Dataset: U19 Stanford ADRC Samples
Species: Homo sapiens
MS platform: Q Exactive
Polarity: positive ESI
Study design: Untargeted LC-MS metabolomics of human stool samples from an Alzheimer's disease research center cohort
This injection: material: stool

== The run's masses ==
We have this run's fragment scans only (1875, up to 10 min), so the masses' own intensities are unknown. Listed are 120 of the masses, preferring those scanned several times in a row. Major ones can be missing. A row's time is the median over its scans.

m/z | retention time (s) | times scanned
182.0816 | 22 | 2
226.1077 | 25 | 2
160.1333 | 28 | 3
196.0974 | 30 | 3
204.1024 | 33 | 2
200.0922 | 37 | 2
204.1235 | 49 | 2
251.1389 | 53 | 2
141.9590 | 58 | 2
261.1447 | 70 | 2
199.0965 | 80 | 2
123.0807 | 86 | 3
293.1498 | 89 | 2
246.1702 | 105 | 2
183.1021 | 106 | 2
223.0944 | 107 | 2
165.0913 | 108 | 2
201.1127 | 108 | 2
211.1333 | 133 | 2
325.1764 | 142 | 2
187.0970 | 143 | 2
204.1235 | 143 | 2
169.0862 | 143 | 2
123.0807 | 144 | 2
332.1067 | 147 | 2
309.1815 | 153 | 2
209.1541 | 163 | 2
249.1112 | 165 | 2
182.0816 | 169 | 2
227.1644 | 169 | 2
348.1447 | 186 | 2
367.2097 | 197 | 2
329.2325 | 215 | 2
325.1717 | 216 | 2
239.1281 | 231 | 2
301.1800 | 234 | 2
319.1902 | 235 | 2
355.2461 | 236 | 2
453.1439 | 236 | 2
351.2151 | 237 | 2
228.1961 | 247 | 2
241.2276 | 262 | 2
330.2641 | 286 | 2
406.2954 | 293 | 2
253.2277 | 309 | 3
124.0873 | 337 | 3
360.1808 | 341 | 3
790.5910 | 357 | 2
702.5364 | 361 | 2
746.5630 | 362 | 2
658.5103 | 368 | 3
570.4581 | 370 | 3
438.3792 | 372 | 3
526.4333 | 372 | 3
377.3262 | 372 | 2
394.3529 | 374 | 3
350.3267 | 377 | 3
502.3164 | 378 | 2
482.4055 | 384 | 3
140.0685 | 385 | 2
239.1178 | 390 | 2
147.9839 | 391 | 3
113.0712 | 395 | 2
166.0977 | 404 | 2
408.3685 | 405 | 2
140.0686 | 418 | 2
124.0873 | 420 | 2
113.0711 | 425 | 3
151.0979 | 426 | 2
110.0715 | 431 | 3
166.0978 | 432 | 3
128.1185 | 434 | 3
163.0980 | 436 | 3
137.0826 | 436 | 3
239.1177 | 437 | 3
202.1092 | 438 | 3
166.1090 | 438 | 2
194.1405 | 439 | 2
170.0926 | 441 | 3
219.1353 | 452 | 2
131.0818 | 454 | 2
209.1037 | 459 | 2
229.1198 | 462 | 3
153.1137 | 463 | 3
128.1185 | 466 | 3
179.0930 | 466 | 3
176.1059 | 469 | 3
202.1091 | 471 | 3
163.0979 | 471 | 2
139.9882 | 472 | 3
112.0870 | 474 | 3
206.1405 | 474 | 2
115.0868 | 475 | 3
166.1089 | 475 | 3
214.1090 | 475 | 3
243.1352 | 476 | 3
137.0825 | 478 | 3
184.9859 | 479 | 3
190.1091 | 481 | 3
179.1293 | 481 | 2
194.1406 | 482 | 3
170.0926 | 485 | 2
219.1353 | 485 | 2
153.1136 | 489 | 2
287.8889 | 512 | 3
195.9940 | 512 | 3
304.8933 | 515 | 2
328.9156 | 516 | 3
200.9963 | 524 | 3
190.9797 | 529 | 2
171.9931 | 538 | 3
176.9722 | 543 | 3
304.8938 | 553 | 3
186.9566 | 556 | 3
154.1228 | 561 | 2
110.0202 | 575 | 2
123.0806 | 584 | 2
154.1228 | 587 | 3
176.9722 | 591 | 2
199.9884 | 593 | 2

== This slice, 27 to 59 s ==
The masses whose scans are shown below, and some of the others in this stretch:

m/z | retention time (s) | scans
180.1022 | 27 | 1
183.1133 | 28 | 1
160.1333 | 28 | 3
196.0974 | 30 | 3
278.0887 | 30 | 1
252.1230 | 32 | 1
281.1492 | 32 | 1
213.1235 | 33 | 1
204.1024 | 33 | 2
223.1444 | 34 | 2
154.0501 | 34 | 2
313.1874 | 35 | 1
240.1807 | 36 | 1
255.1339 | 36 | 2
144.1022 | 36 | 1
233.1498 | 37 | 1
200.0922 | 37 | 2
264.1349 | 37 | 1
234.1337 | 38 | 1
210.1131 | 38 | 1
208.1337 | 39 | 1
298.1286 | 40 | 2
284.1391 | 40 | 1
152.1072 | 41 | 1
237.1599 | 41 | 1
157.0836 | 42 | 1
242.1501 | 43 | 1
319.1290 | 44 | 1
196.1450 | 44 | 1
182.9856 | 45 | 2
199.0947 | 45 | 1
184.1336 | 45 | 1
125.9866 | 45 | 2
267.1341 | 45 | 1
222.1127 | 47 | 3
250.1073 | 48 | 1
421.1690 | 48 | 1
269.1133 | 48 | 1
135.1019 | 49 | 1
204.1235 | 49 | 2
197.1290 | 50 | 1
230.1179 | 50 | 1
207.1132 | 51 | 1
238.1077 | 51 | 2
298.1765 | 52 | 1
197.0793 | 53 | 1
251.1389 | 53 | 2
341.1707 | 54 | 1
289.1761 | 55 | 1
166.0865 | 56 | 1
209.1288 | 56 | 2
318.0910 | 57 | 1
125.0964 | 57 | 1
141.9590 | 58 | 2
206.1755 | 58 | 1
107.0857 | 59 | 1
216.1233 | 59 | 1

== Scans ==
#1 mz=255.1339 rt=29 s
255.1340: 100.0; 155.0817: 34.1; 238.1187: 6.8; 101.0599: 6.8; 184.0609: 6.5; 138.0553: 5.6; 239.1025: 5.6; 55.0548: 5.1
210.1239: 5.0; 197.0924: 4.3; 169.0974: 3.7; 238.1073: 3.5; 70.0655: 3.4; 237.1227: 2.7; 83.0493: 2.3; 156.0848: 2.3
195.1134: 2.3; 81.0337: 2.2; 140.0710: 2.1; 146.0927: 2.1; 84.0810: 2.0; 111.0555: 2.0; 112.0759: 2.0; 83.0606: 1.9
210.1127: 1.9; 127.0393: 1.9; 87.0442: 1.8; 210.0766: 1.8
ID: Tentative composition C12H19N2O4+.
Assigned peaks: m/z 255.1340 precursor | m/z 239.1025 C11H15N2O4+ | m/z 238.1073 C12H16NO4+ | m/z 210.1127 C11H16NO3+ | m/z 210.0766 C10H12NO4+ | m/z 197.0924 C9H13N2O3+ | m/z 195.1134 C10H15N2O2+ | m/z 184.0609 C8H10NO4+ | m/z 169.0974 C8H13N2O2+ | m/z 155.0817 C7H11N2O2+ | m/z 140.0710 C7H10NO2+ | m/z 138.0553 C7H8NO2+ | m/z 127.0393 C6H7O3+ | m/z 112.0759 C6H10NO+ | m/z 111.0555 C5H7N2O+ | m/z 101.0599 C5H9O2+ | m/z 87.0442 C4H7O2+ | m/z 84.0810 C5H10N+ | m/z 83.0606 C4H7N2+ | m/z 83.0493 C5H7O+ | m/z 81.0337 C5H5O+ | m/z 70.0655 C4H8N+ | m/z 55.0548 C4H7+

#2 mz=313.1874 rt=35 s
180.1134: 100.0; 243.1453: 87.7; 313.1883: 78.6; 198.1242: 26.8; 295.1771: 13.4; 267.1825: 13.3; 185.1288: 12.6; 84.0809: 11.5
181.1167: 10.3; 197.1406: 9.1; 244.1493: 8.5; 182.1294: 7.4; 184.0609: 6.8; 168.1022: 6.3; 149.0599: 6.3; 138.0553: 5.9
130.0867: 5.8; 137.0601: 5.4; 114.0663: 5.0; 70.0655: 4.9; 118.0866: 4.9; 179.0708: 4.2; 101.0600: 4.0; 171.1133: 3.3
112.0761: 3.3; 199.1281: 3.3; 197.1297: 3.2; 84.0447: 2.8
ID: C14H25N4O4+; most likely C14H24N4O4 as [M+H]+. No structure assigned. Class: Carboxylic acids and derivatives.
Assigned peaks: m/z 313.1883 precursor | m/z 295.1771 C14H23N4O3+ | m/z 267.1825 C13H23N4O2+ | m/z 243.1453 C10H19N4O3+ | m/z 198.1242 C9H16N3O2+ | m/z 197.1406 C9H17N4O+ | m/z 185.1288 C9H17N2O2+ | m/z 184.0609 C8H10NO4+ | m/z 182.1294 C9H16N3O+ | m/z 180.1134 C9H14N3O+ | m/z 179.0708 C10H11O3+ | m/z 168.1022 C9H14NO2+ | m/z 149.0599 C9H9O2+ | m/z 138.0553 C7H8NO2+ | m/z 137.0601 C8H9O2+ | m/z 130.0867 C6H12NO2+ | m/z 118.0866 C5H12NO2+ | m/z 114.0663 C4H8N3O+ | m/z 84.0809 C5H10N+ | m/z 70.0655 C4H8N+

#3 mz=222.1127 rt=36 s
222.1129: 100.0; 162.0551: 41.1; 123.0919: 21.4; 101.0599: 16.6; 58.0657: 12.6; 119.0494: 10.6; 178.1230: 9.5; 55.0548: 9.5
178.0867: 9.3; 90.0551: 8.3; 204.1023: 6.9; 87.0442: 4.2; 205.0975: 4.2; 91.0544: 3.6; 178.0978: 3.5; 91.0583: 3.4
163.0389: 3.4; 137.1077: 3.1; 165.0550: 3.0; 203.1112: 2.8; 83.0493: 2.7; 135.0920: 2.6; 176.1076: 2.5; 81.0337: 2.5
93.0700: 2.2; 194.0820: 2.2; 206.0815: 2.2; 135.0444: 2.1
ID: The ion is C12H16NO3+.
Assigned peaks: m/z 222.1129 precursor | m/z 206.0815 C11H12NO3+ | m/z 204.1023 C12H14NO2+ | m/z 194.0820 C10H12NO3+ | m/z 178.1230 C11H16NO+ | m/z 178.0867 C10H12NO2+ | m/z 176.1076 C11H14NO+ | m/z 165.0550 C9H9O3+ | m/z 163.0389 C9H7O3+ | m/z 162.0551 C9H8NO2+ | m/z 135.0444 C8H7O2+ | m/z 119.0494 C8H7O+ | m/z 101.0599 C5H9O2+ | m/z 93.0700 C7H9+ | m/z 91.0544 C7H7+ | m/z 90.0551 C3H8NO2+ | m/z 87.0442 C4H7O2+ | m/z 83.0493 C5H7O+ | m/z 81.0337 C5H5O+ | m/z 58.0657 C3H8N+ | m/z 55.0548 C4H7+

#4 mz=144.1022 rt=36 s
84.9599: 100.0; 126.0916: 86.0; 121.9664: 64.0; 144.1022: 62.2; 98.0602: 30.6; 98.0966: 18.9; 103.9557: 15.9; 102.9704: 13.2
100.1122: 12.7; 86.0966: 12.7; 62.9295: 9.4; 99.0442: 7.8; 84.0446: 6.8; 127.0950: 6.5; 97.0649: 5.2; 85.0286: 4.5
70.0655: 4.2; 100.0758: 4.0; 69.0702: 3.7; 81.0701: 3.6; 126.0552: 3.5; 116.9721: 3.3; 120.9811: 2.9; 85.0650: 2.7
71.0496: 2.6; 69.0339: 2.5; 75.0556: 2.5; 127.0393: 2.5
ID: The ion is C7H14NO2+.

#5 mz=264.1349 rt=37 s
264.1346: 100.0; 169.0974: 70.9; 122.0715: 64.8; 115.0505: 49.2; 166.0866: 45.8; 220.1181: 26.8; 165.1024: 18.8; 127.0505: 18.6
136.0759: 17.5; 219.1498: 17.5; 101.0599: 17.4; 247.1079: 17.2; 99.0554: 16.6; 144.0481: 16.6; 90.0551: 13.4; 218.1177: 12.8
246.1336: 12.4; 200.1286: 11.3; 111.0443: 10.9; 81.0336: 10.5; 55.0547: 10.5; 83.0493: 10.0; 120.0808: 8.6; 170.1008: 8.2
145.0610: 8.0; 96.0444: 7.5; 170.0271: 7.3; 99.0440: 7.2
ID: Tentative composition C13H18N3O3+.
Assigned peaks: m/z 264.1346 precursor | m/z 247.1079 C13H15N2O3+ | m/z 169.0974 C8H13N2O2+ | m/z 166.0866 C9H12NO2+ | m/z 165.1024 C9H13N2O+ | m/z 145.0610 C5H9N2O3+ | m/z 136.0759 C8H10NO+ | m/z 127.0505 C5H7N2O2+ | m/z 122.0715 C6H8N3+ | m/z 120.0808 C8H10N+ | m/z 115.0505 C4H7N2O2+ | m/z 111.0443 C6H7O2+ | m/z 101.0599 C5H9O2+ | m/z 99.0554 C4H7N2O+ | m/z 99.0440 C5H7O2+ | m/z 96.0444 C5H6NO+ | m/z 90.0551 C3H8NO2+ | m/z 83.0493 C5H7O+ | m/z 81.0336 C5H5O+ | m/z 55.0547 C4H7+

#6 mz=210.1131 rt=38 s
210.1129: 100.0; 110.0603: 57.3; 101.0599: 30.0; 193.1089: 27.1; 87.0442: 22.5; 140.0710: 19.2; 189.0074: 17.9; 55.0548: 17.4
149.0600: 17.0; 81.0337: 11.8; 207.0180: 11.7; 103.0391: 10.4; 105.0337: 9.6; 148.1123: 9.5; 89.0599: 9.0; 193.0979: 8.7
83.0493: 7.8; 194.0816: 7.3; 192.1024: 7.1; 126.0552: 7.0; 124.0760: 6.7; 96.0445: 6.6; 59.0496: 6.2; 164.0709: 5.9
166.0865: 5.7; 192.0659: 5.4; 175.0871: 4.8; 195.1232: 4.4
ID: The ion is C11H16NO3+.
Assigned peaks: m/z 210.1129 precursor | m/z 194.0816 C10H12NO3+ | m/z 192.1024 C11H14NO2+ | m/z 166.0865 C9H12NO2+ | m/z 164.0709 C9H10NO2+ | m/z 149.0600 C9H9O2+ | m/z 148.1123 C10H14N+ | m/z 140.0710 C7H10NO2+ | m/z 126.0552 C6H8NO2+ | m/z 124.0760 C7H10NO+ | m/z 110.0603 C6H8NO+ | m/z 105.0337 C7H5O+ | m/z 103.0391 C4H7O3+ | m/z 101.0599 C5H9O2+ | m/z 96.0445 C5H6NO+ | m/z 87.0442 C4H7O2+ | m/z 83.0493 C5H7O+ | m/z 81.0337 C5H5O+ | m/z 59.0496 C3H7O+ | m/z 55.0548 C4H7+

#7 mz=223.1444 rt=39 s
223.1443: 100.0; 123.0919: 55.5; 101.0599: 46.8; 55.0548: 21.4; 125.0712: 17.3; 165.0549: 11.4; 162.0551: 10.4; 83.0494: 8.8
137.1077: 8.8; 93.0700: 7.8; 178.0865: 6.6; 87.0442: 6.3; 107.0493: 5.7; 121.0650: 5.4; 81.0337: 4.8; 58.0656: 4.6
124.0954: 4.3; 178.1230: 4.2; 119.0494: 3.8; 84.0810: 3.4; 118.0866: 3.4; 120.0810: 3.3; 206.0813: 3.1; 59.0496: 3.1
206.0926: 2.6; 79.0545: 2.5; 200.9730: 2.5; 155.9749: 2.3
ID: Tentative composition C12H19N2O2+.
Assigned peaks: m/z 223.1443 precursor | m/z 178.1230 C11H16NO+ | m/z 178.0865 C10H12NO2+ | m/z 137.1077 C8H13N2+ | m/z 125.0712 C6H9N2O+ | m/z 123.0919 C7H11N2+ | m/z 121.0650 C8H9O+ | m/z 120.0810 C8H10N+ | m/z 119.0494 C8H7O+ | m/z 118.0866 C5H12NO2+ | m/z 107.0493 C7H7O+ | m/z 101.0599 C5H9O2+ | m/z 93.0700 C7H9+ | m/z 87.0442 C4H7O2+ | m/z 84.0810 C5H10N+ | m/z 83.0494 C5H7O+ | m/z 81.0337 C5H5O+ | m/z 79.0545 C6H7+ | m/z 59.0496 C3H7O+ | m/z 58.0656 C3H8N+ | m/z 55.0548 C4H7+

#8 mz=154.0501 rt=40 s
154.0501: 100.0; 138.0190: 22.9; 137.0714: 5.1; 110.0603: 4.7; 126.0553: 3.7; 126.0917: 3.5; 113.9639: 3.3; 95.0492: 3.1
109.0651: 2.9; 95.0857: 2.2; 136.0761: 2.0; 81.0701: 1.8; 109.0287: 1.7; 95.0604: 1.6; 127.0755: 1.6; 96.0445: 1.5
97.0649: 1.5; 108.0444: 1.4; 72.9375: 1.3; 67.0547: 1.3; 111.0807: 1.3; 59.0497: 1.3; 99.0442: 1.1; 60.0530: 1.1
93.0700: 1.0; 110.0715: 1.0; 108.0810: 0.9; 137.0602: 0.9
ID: C7H8NO3+; most likely C7H7NO3 as [M+H]+. No structure assigned.
Assigned peaks: m/z 154.0501 precursor | m/z 138.0190 C6H4NO3+ | m/z 126.0553 C6H8NO2+ | m/z 110.0603 C6H8NO+ | m/z 109.0287 C6H5O2+ | m/z 108.0444 C6H6NO+ | m/z 99.0442 C5H7O2+ | m/z 96.0445 C5H6NO+ | m/z 95.0492 C6H7O+ | m/z 67.0547 C5H7+

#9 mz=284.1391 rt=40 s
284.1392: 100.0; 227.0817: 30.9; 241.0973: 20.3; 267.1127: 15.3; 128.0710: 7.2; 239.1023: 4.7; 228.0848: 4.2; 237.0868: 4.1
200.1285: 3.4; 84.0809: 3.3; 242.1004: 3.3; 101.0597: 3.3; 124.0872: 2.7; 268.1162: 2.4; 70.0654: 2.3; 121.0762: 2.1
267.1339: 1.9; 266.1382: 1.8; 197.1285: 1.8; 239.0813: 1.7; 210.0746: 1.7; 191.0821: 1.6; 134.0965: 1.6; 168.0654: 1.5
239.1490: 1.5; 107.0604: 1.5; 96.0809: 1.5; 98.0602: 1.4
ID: C16H18N3O2+; most likely C16H17N3O2 as [M+H]+. No structure assigned.
Assigned peaks: m/z 284.1392 precursor | m/z 267.1127 C16H15N2O2+ | m/z 241.0973 C14H13N2O2+ | m/z 239.0813 C14H11N2O2+ | m/z 227.0817 C13H11N2O2+ | m/z 191.0821 C10H11N2O2+ | m/z 134.0965 C9H12N+ | m/z 128.0710 C6H10NO2+ | m/z 124.0872 C6H10N3+ | m/z 121.0762 C7H9N2+ | m/z 107.0604 C6H7N2+ | m/z 101.0597 C5H9O2+ | m/z 98.0602 C5H8NO+ | m/z 96.0809 C6H10N+ | m/z 84.0809 C5H10N+ | m/z 70.0654 C4H8N+

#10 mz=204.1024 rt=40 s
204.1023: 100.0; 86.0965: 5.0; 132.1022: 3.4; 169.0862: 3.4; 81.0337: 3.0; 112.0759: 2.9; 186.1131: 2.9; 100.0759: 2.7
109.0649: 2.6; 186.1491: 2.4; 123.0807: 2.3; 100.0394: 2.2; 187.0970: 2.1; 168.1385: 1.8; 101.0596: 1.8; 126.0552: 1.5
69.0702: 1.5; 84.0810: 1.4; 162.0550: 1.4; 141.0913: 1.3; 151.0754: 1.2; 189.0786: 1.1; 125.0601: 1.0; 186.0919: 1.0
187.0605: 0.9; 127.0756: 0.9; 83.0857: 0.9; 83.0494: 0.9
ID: Tentative composition C12H14NO2+.
Assigned peaks: m/z 204.1023 precursor | m/z 189.0786 C11H11NO2+• | m/z 186.0919 C12H12NO+ | m/z 162.0550 C9H8NO2+ | m/z 151.0754 C9H11O2+ | m/z 127.0756 C7H11O2+ | m/z 126.0552 C6H8NO2+ | m/z 125.0601 C7H9O2+ | m/z 123.0807 C8H11O+ | m/z 112.0759 C6H10NO+ | m/z 109.0649 C7H9O+ | m/z 101.0596 C5H9O2+ | m/z 100.0759 C5H10NO+ | m/z 100.0394 C4H6NO2+ | m/z 84.0810 C5H10N+ | m/z 83.0857 C6H11+ | m/z 83.0494 C5H7O+ | m/z 81.0337 C5H5O+ | m/z 69.0702 C5H9+

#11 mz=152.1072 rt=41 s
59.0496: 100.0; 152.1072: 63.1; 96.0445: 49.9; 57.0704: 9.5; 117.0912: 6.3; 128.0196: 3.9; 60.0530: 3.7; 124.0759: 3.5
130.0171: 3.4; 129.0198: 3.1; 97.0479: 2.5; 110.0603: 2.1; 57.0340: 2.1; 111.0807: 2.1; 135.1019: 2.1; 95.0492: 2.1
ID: The ion is C9H14NO+.
Assigned peaks: m/z 152.1072 precursor | m/z 96.0445 C5H6NO+ | m/z 59.0496 C3H7O+ | m/z 57.0704 C4H9+

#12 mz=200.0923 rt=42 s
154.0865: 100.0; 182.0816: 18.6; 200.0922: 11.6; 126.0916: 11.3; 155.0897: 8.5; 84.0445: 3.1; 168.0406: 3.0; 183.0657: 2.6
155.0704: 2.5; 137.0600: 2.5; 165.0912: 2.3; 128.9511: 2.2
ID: Tentative composition C9H14NO4+.
Assigned peaks: m/z 200.0922 precursor | m/z 182.0816 C9H12NO3+ | m/z 154.0865 C8H12NO2+ | m/z 126.0916 C7H12NO+

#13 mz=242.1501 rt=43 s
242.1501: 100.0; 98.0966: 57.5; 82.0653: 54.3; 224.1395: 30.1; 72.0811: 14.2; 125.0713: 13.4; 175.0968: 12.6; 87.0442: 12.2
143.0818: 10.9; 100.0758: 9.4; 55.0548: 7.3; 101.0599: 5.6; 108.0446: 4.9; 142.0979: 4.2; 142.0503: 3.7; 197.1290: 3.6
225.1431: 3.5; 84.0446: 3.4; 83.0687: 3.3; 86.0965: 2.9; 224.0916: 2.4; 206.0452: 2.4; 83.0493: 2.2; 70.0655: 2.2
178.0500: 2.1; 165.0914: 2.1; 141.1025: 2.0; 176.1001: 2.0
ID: The ion is C11H20N3O3+.
Assigned peaks: m/z 242.1501 precursor | m/z 224.1395 C11H18N3O2+ | m/z 197.1290 C10H17N2O2+ | m/z 143.0818 C6H11N2O2+ | m/z 142.0979 C6H12N3O+ | m/z 142.0503 C6H8NO3+ | m/z 125.0713 C6H9N2O+ | m/z 108.0446 C6H6NO+ | m/z 101.0599 C5H9O2+ | m/z 100.0758 C5H10NO+ | m/z 98.0966 C6H12N+ | m/z 87.0442 C4H7O2+ | m/z 86.0965 C5H12N+ | m/z 84.0446 C4H6NO+ | m/z 82.0653 C5H8N+ | m/z 72.0811 C4H10N+ | m/z 55.0548 C4H7+

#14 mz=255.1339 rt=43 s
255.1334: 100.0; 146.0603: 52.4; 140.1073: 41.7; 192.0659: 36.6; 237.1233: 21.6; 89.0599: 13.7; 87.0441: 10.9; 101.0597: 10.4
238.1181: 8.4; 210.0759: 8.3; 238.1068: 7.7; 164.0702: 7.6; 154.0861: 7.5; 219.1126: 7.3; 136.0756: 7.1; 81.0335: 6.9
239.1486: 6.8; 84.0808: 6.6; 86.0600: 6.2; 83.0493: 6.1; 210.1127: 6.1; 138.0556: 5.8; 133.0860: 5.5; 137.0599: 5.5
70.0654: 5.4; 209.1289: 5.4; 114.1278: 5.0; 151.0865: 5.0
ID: The ion is C12H19N2O4+.
Assigned peaks: m/z 255.1334 precursor | m/z 238.1068 C12H16NO4+ | m/z 237.1233 C12H17N2O3+ | m/z 219.1126 C12H15N2O2+ | m/z 210.1127 C11H16NO3+ | m/z 210.0759 C10H12NO4+ | m/z 209.1289 C11H17N2O2+ | m/z 192.0659 C10H10NO3+ | m/z 164.0702 C9H10NO2+ | m/z 154.0861 C8H12NO2+ | m/z 151.0865 C8H11N2O+ | m/z 146.0603 C9H8NO+ | m/z 140.1073 C8H14NO+ | m/z 138.0556 C7H8NO2+ | m/z 137.0599 C8H9O2+ | m/z 136.0756 C8H10NO+ | m/z 133.0860 C6H13O3+ | m/z 114.1278 C7H16N+ | m/z 101.0597 C5H9O2+ | m/z 89.0599 C4H9O2+ | m/z 87.0441 C4H7O2+ | m/z 86.0600 C4H8NO+ | m/z 84.0808 C5H10N+ | m/z 83.0493 C5H7O+ | m/z 81.0335 C5H5O+ | m/z 70.0654 C4H8N+

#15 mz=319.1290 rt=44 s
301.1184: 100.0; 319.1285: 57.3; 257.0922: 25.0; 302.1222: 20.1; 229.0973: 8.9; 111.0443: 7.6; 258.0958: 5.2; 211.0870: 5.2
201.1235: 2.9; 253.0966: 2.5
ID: Tentative composition C16H19N2O5+.
Assigned peaks: m/z 319.1285 precursor | m/z 301.1184 C16H17N2O4+ | m/z 257.0922 C14H13N2O3+ | m/z 229.0973 C13H13N2O2+ | m/z 211.0870 C13H11N2O+ | m/z 111.0443 C6H7O2+

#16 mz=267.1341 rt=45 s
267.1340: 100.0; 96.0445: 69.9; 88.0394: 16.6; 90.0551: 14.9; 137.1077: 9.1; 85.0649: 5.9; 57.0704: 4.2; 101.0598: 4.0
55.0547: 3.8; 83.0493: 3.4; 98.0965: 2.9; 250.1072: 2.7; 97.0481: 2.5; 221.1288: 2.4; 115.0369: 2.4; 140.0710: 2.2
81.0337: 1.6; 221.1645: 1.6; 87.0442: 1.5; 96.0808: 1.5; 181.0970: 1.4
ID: C13H19N2O4+; most likely C13H18N2O4 as [M+H]+. No structure assigned. Class: Carboxylic acids and derivatives.
Assigned peaks: m/z 267.1340 precursor | m/z 137.1077 C8H13N2+ | m/z 101.0598 C5H9O2+ | m/z 98.0965 C6H12N+ | m/z 96.0445 C5H6NO+ | m/z 90.0551 C3H8NO2+ | m/z 88.0394 C3H6NO2+ | m/z 85.0649 C5H9O+ | m/z 83.0493 C5H7O+ | m/z 57.0704 C4H9+ | m/z 55.0547 C4H7+

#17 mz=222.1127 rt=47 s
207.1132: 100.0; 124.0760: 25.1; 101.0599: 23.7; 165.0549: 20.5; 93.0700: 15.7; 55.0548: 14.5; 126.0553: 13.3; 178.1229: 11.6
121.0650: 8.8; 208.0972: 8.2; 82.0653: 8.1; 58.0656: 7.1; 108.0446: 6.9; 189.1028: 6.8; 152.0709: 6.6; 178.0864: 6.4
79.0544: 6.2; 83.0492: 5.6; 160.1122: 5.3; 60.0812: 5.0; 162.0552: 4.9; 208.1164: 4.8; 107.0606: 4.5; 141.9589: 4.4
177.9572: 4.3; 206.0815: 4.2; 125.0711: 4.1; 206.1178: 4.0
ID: C12H16NO3+; most likely C12H15NO3 as [M+H]+. No structure assigned.
Assigned peaks: m/z 208.0972 C11H14NO3+ | m/z 206.0815 C11H12NO3+ | m/z 178.1229 C11H16NO+ | m/z 178.0864 C10H12NO2+ | m/z 165.0549 C9H9O3+ | m/z 162.0552 C9H8NO2+ | m/z 160.1122 C11H14N+ | m/z 152.0709 C8H10NO2+ | m/z 126.0553 C6H8NO2+ | m/z 124.0760 C7H10NO+ | m/z 121.0650 C8H9O+ | m/z 108.0446 C6H6NO+ | m/z 101.0599 C5H9O2+ | m/z 93.0700 C7H9+ | m/z 83.0492 C5H7O+ | m/z 82.0653 C5H8N+ | m/z 79.0544 C6H7+ | m/z 60.0812 C3H10N+ | m/z 58.0656 C3H8N+ | m/z 55.0548 C4H7+

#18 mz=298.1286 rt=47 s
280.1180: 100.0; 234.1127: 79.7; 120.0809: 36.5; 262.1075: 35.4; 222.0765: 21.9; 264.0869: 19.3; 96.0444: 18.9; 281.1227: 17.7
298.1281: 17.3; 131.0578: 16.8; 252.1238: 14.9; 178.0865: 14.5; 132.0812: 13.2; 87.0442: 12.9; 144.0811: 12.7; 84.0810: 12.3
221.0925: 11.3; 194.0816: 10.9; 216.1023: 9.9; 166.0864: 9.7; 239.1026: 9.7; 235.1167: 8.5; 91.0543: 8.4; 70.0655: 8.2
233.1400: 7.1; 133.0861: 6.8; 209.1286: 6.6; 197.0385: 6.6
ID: C14H20NO6+; most likely C14H19NO6 as [M+H]+. No structure assigned. Class: Carboxylic acids and derivatives.
Assigned peaks: m/z 298.1281 precursor | m/z 280.1180 C14H18NO5+ | m/z 264.0869 C13H14NO5+ | m/z 262.1075 C14H16NO4+ | m/z 252.1238 C13H18NO4+ | m/z 234.1127 C13H16NO3+ | m/z 222.0765 C11H12NO4+ | m/z 216.1023 C13H14NO2+ | m/z 194.0816 C10H12NO3+ | m/z 178.0865 C10H12NO2+ | m/z 166.0864 C9H12NO2+ | m/z 144.0811 C10H10N+ | m/z 133.0861 C6H13O3+ | m/z 132.0812 C9H10N+ | m/z 120.0809 C8H10N+ | m/z 96.0444 C5H6NO+ | m/z 91.0543 C7H7+ | m/z 87.0442 C4H7O2+ | m/z 84.0810 C5H10N+ | m/z 70.0655 C4H8N+
Chance of each structure for C14H19NO6 [M+H]+: 0.24 O=C(O)C(Cc1ccccc1)NCC1(O)OCC(O)C1O | 0.19 O=C(O)C(Cc1ccccc1)NCC(=O)C(O)C(O)CO | 0.57 something else

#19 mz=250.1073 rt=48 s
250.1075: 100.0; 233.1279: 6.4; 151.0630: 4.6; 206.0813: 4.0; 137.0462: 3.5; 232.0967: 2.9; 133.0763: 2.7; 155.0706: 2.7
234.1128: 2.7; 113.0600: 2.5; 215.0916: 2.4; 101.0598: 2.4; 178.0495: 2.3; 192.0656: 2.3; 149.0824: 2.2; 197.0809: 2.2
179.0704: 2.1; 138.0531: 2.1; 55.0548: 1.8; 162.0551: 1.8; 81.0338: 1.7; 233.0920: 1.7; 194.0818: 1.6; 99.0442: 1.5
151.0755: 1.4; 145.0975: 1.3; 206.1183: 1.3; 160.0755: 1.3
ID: Comes out with scan 16, and together they fit one molecule, C13H18N2O4, as [M+H]+ there and [M+H-NH3]+ here. Going by this scan only: Losses from the precursor: H2O to 232.0967, CO2 to 206.1183. Small ions: 155.0706 C8H11O3+, 149.0824 C7H9N4+, 145.0975 C6H13N2O2+, 133.0763 C8H9N2+, 113.0600 C6H9O2+, 101.0598 C5H9O2+, 99.0442 C5H7O2+, 81.0338 C5H5O+, 55.0548 C4H7+.

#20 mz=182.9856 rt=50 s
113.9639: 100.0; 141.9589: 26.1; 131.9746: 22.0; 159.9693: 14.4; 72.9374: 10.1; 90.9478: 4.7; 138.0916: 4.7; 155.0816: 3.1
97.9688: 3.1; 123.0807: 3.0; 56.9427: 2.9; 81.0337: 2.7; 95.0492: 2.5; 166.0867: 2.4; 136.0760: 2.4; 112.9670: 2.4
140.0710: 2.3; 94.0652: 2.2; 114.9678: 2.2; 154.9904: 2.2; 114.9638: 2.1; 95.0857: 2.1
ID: Reads as inorganic or metal-containing ion.

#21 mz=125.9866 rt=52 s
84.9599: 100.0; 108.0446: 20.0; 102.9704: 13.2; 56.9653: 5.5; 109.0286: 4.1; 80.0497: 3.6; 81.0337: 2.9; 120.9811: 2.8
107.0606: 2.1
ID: Likely calcium adduct ion: CaC3H4NO2+.

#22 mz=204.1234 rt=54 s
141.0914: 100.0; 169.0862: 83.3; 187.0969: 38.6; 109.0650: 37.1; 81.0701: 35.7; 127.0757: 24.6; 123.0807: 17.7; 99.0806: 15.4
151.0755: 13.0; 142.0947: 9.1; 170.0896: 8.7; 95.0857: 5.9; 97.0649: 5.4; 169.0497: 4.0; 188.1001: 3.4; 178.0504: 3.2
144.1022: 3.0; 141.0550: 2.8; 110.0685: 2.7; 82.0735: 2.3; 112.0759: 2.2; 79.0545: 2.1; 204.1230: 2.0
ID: C9H18NO4+; most likely C9H14O4 as [M+NH4]+. No structure assigned.
Assigned peaks: m/z 204.1230 precursor | m/z 187.0969 C9H15O4+ | m/z 169.0862 C9H13O3+ | m/z 151.0755 C9H11O2+ | m/z 141.0914 C8H13O2+ | m/z 127.0757 C7H11O2+ | m/z 123.0807 C8H11O+ | m/z 109.0650 C7H9O+ | m/z 99.0806 C6H11O+ | m/z 97.0649 C6H9O+ | m/z 95.0857 C7H11+ | m/z 81.0701 C6H9+

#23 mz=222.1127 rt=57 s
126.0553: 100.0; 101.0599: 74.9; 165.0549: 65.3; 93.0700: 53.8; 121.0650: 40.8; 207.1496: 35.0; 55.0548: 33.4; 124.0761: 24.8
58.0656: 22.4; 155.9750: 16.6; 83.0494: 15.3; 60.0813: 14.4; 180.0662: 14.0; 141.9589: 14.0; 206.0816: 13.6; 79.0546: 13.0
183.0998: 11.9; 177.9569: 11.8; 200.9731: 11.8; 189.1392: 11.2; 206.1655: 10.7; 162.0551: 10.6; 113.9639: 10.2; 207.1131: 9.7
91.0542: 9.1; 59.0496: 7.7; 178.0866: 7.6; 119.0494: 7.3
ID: C12H16NO3+; most likely C12H15NO3 as [M+H]+. No structure assigned.
Assigned peaks: m/z 206.0816 C11H12NO3+ | m/z 180.0662 C9H10NO3+ | m/z 178.0866 C10H12NO2+ | m/z 165.0549 C9H9O3+ | m/z 162.0551 C9H8NO2+ | m/z 126.0553 C6H8NO2+ | m/z 124.0761 C7H10NO+ | m/z 121.0650 C8H9O+ | m/z 119.0494 C8H7O+ | m/z 101.0599 C5H9O2+ | m/z 93.0700 C7H9+ | m/z 91.0542 C7H7+ | m/z 83.0494 C5H7O+ | m/z 79.0546 C6H7+ | m/z 60.0813 C3H10N+ | m/z 59.0496 C3H7O+ | m/z 58.0656 C3H8N+ | m/z 55.0548 C4H7+

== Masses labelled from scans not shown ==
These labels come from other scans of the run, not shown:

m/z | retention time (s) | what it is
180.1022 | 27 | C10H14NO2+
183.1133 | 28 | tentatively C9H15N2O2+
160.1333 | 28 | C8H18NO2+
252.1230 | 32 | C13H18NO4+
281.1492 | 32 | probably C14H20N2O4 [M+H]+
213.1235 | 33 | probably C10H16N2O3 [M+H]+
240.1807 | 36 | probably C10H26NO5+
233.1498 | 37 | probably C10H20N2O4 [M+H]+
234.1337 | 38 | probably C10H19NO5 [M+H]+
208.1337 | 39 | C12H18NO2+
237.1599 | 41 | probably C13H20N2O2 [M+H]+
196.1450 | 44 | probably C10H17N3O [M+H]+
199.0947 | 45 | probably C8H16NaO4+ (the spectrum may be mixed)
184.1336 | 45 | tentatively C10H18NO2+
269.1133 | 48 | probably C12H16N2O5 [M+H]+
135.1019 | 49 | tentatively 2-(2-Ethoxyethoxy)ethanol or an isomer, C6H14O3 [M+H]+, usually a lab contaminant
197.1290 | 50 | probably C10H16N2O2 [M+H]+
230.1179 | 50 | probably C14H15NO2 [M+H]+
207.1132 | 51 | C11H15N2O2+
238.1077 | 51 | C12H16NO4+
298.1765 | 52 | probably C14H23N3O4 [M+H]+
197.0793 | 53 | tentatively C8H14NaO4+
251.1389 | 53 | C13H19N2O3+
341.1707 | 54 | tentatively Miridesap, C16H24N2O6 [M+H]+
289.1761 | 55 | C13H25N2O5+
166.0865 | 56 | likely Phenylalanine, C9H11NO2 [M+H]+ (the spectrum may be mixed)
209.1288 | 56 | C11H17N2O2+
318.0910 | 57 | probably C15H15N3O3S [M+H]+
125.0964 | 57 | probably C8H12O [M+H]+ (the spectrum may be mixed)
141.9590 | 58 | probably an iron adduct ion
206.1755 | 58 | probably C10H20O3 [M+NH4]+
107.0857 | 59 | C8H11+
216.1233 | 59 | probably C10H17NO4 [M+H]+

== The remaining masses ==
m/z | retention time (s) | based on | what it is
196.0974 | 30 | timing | probably [M+H-NH3]+ of the molecule that gives 213.1235 (C10H16N2O3)
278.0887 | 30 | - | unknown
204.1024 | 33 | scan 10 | tentatively C12H14NO2+
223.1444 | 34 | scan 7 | tentatively C12H19N2O2+
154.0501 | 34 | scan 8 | probably C7H7NO3 [M+H]+
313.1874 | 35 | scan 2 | probably C14H24N4O4 [M+H]+
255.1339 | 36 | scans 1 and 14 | tentatively C12H19N2O4+
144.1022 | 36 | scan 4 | probably C7H14NO2+
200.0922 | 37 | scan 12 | tentatively C9H14NO4+
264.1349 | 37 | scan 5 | tentatively C13H18N3O3+
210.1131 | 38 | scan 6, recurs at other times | C11H16NO3+ (perhaps background, or a peak's tail)
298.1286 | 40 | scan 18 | probably C14H19NO6 [M+H]+
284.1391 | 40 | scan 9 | probably C16H17N3O2 [M+H]+
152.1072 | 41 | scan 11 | C9H14NO+
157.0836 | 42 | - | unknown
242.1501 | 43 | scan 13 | C11H20N3O3+
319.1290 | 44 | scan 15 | tentatively C16H19N2O5+
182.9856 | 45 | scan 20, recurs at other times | probably an inorganic or metal-containing ion (perhaps background, or a peak's tail)
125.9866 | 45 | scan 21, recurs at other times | probably a calcium adduct ion (perhaps background, or a peak's tail)
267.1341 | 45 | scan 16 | probably C13H18N2O4 [M+H]+
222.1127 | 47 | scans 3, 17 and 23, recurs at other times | probably C12H15NO3 [M+H]+ (perhaps background, or a peak's tail)
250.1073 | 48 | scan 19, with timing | probably [M+H-NH3]+ of the molecule that gives 267.1341 (C13H18N2O4)
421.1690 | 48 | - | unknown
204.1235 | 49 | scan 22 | probably C9H14O4 [M+NH4]+

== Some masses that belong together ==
- At 33 s, 2 masses probably come from one molecule, C10H16N2O3: 213.1235 [M+H]+ and 196.0974 [M+H-NH3]+.
- At 45 s, 2 masses probably come from one molecule, C13H18N2O4: 267.1341 [M+H]+ and 250.1073 [M+H-NH3]+.